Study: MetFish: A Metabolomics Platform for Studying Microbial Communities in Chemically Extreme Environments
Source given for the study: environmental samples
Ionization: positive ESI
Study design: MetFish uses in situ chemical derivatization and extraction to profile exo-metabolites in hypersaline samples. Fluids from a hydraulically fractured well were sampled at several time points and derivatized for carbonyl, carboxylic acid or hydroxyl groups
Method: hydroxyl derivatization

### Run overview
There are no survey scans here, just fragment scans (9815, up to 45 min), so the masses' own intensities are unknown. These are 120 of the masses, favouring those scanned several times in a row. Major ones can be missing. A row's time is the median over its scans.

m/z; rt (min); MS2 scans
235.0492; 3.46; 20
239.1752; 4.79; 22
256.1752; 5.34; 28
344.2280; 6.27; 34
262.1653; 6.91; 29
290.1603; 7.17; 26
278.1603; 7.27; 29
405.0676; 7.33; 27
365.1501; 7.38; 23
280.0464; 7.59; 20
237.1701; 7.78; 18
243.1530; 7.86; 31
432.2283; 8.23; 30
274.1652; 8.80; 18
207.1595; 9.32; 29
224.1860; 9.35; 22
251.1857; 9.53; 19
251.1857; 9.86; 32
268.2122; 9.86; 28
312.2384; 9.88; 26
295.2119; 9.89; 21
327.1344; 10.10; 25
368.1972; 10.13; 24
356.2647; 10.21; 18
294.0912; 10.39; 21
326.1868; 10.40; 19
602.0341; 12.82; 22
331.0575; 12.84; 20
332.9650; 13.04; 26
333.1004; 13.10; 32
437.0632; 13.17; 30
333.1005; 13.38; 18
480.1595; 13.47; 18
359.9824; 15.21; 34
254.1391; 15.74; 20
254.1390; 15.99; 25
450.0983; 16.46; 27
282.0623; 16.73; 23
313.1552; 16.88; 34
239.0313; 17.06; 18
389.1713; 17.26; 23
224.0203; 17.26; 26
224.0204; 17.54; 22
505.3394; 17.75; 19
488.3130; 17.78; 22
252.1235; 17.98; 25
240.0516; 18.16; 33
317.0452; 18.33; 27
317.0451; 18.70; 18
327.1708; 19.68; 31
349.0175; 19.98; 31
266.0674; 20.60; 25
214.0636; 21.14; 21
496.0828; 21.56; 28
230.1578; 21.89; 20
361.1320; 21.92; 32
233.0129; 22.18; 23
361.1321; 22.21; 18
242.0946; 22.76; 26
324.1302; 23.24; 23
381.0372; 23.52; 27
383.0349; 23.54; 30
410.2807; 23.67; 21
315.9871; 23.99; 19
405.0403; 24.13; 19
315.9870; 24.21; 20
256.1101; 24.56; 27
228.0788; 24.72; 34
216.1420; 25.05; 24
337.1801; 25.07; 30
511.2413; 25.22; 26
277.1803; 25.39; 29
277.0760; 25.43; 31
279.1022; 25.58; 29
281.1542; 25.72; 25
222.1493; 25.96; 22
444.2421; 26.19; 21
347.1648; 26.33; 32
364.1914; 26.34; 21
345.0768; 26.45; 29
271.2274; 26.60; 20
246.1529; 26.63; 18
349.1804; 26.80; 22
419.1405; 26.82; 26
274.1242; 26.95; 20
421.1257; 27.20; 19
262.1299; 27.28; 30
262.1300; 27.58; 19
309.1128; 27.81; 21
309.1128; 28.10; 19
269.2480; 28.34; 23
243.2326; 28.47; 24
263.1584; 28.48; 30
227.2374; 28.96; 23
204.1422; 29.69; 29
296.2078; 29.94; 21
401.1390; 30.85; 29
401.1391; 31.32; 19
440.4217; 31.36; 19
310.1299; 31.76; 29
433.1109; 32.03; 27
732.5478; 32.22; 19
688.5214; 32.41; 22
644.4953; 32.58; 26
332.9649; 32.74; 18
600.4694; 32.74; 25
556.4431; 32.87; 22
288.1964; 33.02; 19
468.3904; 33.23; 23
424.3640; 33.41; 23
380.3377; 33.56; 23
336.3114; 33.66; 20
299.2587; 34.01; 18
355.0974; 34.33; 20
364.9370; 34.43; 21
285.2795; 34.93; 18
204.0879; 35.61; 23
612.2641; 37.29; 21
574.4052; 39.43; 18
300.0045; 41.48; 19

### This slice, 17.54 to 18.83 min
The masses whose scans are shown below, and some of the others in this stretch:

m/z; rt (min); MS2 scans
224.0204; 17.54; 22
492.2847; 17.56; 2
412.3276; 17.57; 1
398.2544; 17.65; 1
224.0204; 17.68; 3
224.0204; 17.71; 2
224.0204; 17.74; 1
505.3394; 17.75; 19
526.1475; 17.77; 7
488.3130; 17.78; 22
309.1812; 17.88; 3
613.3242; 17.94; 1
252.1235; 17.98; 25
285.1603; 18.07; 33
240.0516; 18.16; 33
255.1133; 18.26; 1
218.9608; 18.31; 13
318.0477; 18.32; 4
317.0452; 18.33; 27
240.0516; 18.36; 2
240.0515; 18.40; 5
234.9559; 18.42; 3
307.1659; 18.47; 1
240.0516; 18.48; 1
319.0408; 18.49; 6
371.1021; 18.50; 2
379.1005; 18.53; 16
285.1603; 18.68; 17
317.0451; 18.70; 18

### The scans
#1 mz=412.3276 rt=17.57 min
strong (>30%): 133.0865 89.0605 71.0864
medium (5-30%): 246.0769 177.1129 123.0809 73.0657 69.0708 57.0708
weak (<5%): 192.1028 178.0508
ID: Ion C20H46NO7+, likely [M+NH4]+ of C20H42O7; structure open.
Fragment ions:
- m/z 57.0708 C4H9+
- m/z 69.0708 C5H9+
- m/z 71.0864 C5H11+
- m/z 73.0657 C4H9O+
- m/z 89.0605 C4H9O2+
- m/z 123.0809 C8H11O+
- m/z 133.0865 C6H13O3+
- m/z 177.1129 C8H17O4+

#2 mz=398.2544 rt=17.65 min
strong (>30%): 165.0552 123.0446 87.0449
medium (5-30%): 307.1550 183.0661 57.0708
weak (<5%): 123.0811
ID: Ion C21H36NO6+, likely [M+NH4]+ of C21H32O6; structure open.
Fragment ions:
- m/z 57.0708 C4H9+
- m/z 87.0449 C4H7O2+
- m/z 123.0446 C7H7O2+
- m/z 123.0811 C8H11O+
- m/z 165.0552 C9H9O3+
- m/z 183.0661 C9H11O4+

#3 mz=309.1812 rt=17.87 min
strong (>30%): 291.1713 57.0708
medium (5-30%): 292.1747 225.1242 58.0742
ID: Ion C16H25N2O4+, likely [M+H]+ of C16H24N2O4; structure open.
Fragment ions:
- m/z 57.0708 C4H9+
- m/z 225.1242 C11H17N2O3+ (loss of C5H8O)
- m/z 291.1713 C16H23N2O3+ (loss of H2O)

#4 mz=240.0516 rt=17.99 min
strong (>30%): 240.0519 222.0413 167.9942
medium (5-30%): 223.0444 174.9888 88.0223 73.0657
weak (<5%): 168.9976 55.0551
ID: Ion C11H14NOS2+, likely [M+H]+ of C11H13NOS2; structure open.
Fragment ions:
- m/z 55.0551 C4H7+ (loss of C7H7NOS2)
- m/z 73.0657 C4H9O+ (loss of C7H5NS2)
- m/z 88.0223 C3H6NS+ (loss of C8H8OS)
- m/z 167.9942 C7H6NS2+ (loss of C4H8O)
- m/z 222.0413 C11H12NS2+ (loss of H2O)
- m/z 240.0519 C11H14NOS2+ (precursor)
Candidates for C11H13NOS2 [M+H]+, with the chance of each:
- 3-(1,3-benzothiazol-2-ylsulfanyl)butan-2-ol, CC(O)C(C)Sc1nc2ccccc2s1: 0.23
- 1-(1,3-benzothiazol-2-ylsulfanyl)butan-2-ol, CCC(O)CSc1nc2ccccc2s1: 0.16
- 4-(1,3-benzothiazol-2-ylsulfanyl)butan-2-ol, CC(O)CCSc1nc2ccccc2s1: 0.05
- other: 0.56

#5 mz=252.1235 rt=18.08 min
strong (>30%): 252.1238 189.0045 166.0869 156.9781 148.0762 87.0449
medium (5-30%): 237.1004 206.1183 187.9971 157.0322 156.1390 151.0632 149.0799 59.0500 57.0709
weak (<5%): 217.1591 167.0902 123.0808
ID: Ion C13H18NO4+, likely [M+H]+ of C13H17NO4; structure open.
Fragment ions:
- m/z 57.0709 C4H9+ (loss of C9H9NO4)
- m/z 59.0500 C3H7O+ (loss of C10H11NO3)
- m/z 87.0449 C4H7O2+ (loss of C9H11NO2)
- m/z 123.0808 C8H11O+ (loss of C5H7NO3)
- m/z 148.0762 C9H10NO+ (loss of C4H8O3)
- m/z 166.0869 C9H12NO2+ (loss of C4H6O2)
- m/z 206.1183 C12H16NO2+ (loss of CH2O2)
- m/z 237.1004 C12H15NO4+•
- m/z 252.1238 C13H18NO4+ (precursor)

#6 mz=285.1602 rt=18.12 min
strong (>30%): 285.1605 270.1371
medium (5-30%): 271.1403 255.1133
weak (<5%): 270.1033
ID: Ion C17H21N2O2+, likely [M+H]+ of C17H20N2O2; structure open.
Fragment ions:
- m/z 270.1371 C16H18N2O2+•
- m/z 285.1605 C17H21N2O2+ (precursor)

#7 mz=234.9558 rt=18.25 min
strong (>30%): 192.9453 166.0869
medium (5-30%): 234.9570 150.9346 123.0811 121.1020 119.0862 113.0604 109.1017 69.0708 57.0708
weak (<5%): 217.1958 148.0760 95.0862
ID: Mass differences fit C2H2O to 192.9453.

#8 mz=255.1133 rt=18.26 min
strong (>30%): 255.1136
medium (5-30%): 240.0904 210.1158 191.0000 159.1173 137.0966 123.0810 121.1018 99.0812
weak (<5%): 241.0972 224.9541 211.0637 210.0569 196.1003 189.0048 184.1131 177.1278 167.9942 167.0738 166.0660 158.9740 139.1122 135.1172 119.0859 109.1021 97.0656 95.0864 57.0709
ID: Ion C15H15N2O2+, likely [M+H]+ of C15H14N2O2; structure open.

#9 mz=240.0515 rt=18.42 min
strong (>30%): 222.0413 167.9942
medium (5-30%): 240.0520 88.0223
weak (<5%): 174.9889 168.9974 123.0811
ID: Ion C11H14NOS2+, likely [M+H]+ of C11H13NOS2; structure open. Likely class: Benzothiazoles.
Fragment ions:
- m/z 88.0223 C3H6NS+ (loss of C8H8OS)
- m/z 123.0811 C8H11O+ (loss of C3H3NS2)
- m/z 167.9942 C7H6NS2+ (loss of C4H8O)
- m/z 222.0413 C11H12NS2+ (loss of H2O)
- m/z 240.0520 C11H14NOS2+ (precursor)
Candidates for C11H13NOS2 [M+H]+, with the chance of each:
- 3-(1,3-benzothiazol-2-ylsulfanyl)butan-2-ol, CC(O)C(C)Sc1nc2ccccc2s1: 0.23
- 1-(1,3-benzothiazol-2-ylsulfanyl)butan-2-ol, CCC(O)CSc1nc2ccccc2s1: 0.16
- 4-(1,3-benzothiazol-2-ylsulfanyl)butan-2-ol, CC(O)CCSc1nc2ccccc2s1: 0.05
- other: 0.56

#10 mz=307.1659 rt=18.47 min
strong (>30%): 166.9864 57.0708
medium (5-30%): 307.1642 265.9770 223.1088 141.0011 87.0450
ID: Best ion formula, uncertain: C16H23N2O4+.
Fragment ions:
- m/z 57.0708 C4H9+
- m/z 87.0450 C4H7O2+
- m/z 223.1088 C11H15N2O3+ (loss of C5H8O)
- m/z 307.1642 C16H23N2O4+ (precursor)

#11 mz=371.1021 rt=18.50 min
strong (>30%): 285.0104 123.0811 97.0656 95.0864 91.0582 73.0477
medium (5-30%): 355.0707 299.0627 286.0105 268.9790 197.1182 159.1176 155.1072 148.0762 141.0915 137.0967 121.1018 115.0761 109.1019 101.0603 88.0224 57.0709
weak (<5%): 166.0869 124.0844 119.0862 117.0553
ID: By mass alone: 159.1176 C12H15+, 123.0811 C8H11O+, 121.1018 C9H13+, 115.0761 C6H11O2+, 109.1019 C8H13+, 101.0603 C5H9O2+, 97.0656 C6H9O+, 95.0864 C7H11+, 57.0709 C4H9+.

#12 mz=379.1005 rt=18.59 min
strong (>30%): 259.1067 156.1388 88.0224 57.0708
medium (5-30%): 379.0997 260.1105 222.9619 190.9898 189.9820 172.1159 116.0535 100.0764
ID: Tentative formulas, best first: C14H23N2O6S2+ 0.15. By mass alone: 100.0764 C5H10NO+, 57.0708 C4H9+.

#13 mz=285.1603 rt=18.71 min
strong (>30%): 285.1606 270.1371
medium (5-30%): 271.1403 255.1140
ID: Best ion formula, uncertain: C17H21N2O2+. The call may need more than this one scan.
Fragment ions:
- m/z 255.1140 C15H15N2O2+ (loss of C2H6)
- m/z 270.1371 C16H18N2O2+•
- m/z 285.1606 C17H21N2O2+ (precursor)

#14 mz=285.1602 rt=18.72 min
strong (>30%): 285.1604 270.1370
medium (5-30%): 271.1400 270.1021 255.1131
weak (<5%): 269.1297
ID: Tentative formulas, best first: C17H21N2O2+ 0.68. If right, neutral C17H20N2O2, [M+H]+.

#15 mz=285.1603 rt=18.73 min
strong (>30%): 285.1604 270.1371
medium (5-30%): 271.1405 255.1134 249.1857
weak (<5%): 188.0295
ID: Best ion formula, uncertain: C17H21N2O2+. The call may need more than this one scan.
Fragment ions:
- m/z 255.1134 C15H15N2O2+ (loss of C2H6)
- m/z 270.1371 C16H18N2O2+•
- m/z 285.1604 C17H21N2O2+ (precursor)

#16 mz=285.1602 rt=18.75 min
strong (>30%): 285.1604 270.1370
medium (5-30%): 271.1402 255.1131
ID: Best ion formula, uncertain: C17H21N2O2+. The call may need more than this one scan.
Fragment ions:
- m/z 270.1370 C16H18N2O2+•
- m/z 285.1604 C17H21N2O2+ (precursor)

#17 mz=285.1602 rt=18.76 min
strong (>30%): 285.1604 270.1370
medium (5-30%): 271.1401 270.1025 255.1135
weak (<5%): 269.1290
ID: Ion C17H21N2O2+, likely [M+H]+ of C17H20N2O2; structure open.
Fragment ions:
- m/z 255.1135 C15H15N2O2+ (loss of C2H6)
- m/z 270.1370 C16H18N2O2+•
- m/z 285.1604 C17H21N2O2+ (precursor)

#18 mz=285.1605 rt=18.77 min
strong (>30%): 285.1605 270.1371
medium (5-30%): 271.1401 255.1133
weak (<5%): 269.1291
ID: Ion C17H21N2O2+, likely [M+H]+ of C17H20N2O2; structure open. This scan alone may not settle the call.
Fragment ions:
- m/z 269.1291 C16H17N2O2+ (loss of CH4)
- m/z 270.1371 C16H18N2O2+•
- m/z 285.1605 C17H21N2O2+ (precursor)

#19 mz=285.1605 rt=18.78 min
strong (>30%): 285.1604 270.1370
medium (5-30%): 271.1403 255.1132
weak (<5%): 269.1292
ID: Ion C17H21N2O2+, likely [M+H]+ of C17H20N2O2; structure open.
Fragment ions:
- m/z 269.1292 C16H17N2O2+ (loss of CH4)
- m/z 270.1370 C16H18N2O2+•
- m/z 285.1604 C17H21N2O2+ (precursor)

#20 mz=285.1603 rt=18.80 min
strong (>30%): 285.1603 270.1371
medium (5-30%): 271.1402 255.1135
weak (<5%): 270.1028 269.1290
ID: Ion C17H21N2O2+, likely [M+H]+ of C17H20N2O2; structure open.
Fragment ions:
- m/z 255.1135 C15H15N2O2+ (loss of C2H6)
- m/z 270.1371 C16H18N2O2+•
- m/z 285.1603 C17H21N2O2+ (precursor)

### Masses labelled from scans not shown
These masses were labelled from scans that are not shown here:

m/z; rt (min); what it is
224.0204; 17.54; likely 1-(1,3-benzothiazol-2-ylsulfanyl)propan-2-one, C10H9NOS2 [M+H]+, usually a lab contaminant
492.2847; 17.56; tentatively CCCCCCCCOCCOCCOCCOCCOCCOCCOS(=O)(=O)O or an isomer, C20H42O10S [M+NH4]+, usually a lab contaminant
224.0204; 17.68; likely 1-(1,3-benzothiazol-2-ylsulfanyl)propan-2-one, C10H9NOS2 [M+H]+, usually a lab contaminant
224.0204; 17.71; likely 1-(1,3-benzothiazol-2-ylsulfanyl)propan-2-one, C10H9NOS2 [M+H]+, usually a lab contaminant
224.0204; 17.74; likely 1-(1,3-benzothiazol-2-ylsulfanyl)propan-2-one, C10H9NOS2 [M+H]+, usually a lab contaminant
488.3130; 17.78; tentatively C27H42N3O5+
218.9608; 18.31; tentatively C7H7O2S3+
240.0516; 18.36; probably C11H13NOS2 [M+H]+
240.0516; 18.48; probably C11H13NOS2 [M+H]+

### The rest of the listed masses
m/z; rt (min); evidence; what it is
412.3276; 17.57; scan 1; probably C20H42O7 [M+NH4]+
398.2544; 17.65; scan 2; probably C21H32O6 [M+NH4]+
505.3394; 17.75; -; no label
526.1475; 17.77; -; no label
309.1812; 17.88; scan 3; probably C16H24N2O4 [M+H]+
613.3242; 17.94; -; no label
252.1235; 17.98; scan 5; probably C13H17NO4 [M+H]+
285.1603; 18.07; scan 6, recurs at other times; probably C17H20N2O2 [M+H]+ (perhaps background, or a peak's tail)
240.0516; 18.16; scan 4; probably C11H13NOS2 [M+H]+
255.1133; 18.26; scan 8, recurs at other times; probably C15H14N2O2 [M+H]+ (perhaps background, or a peak's tail)
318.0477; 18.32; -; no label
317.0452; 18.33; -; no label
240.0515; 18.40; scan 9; probably C11H13NOS2 [M+H]+
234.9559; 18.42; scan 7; no label
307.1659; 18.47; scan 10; tentatively C16H23N2O4+
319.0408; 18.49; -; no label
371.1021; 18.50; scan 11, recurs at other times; no label (perhaps background, or a peak's tail)
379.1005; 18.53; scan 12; no label
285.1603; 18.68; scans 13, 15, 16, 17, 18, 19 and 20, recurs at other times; probably C17H20N2O2 [M+H]+ (perhaps background, or a peak's tail)
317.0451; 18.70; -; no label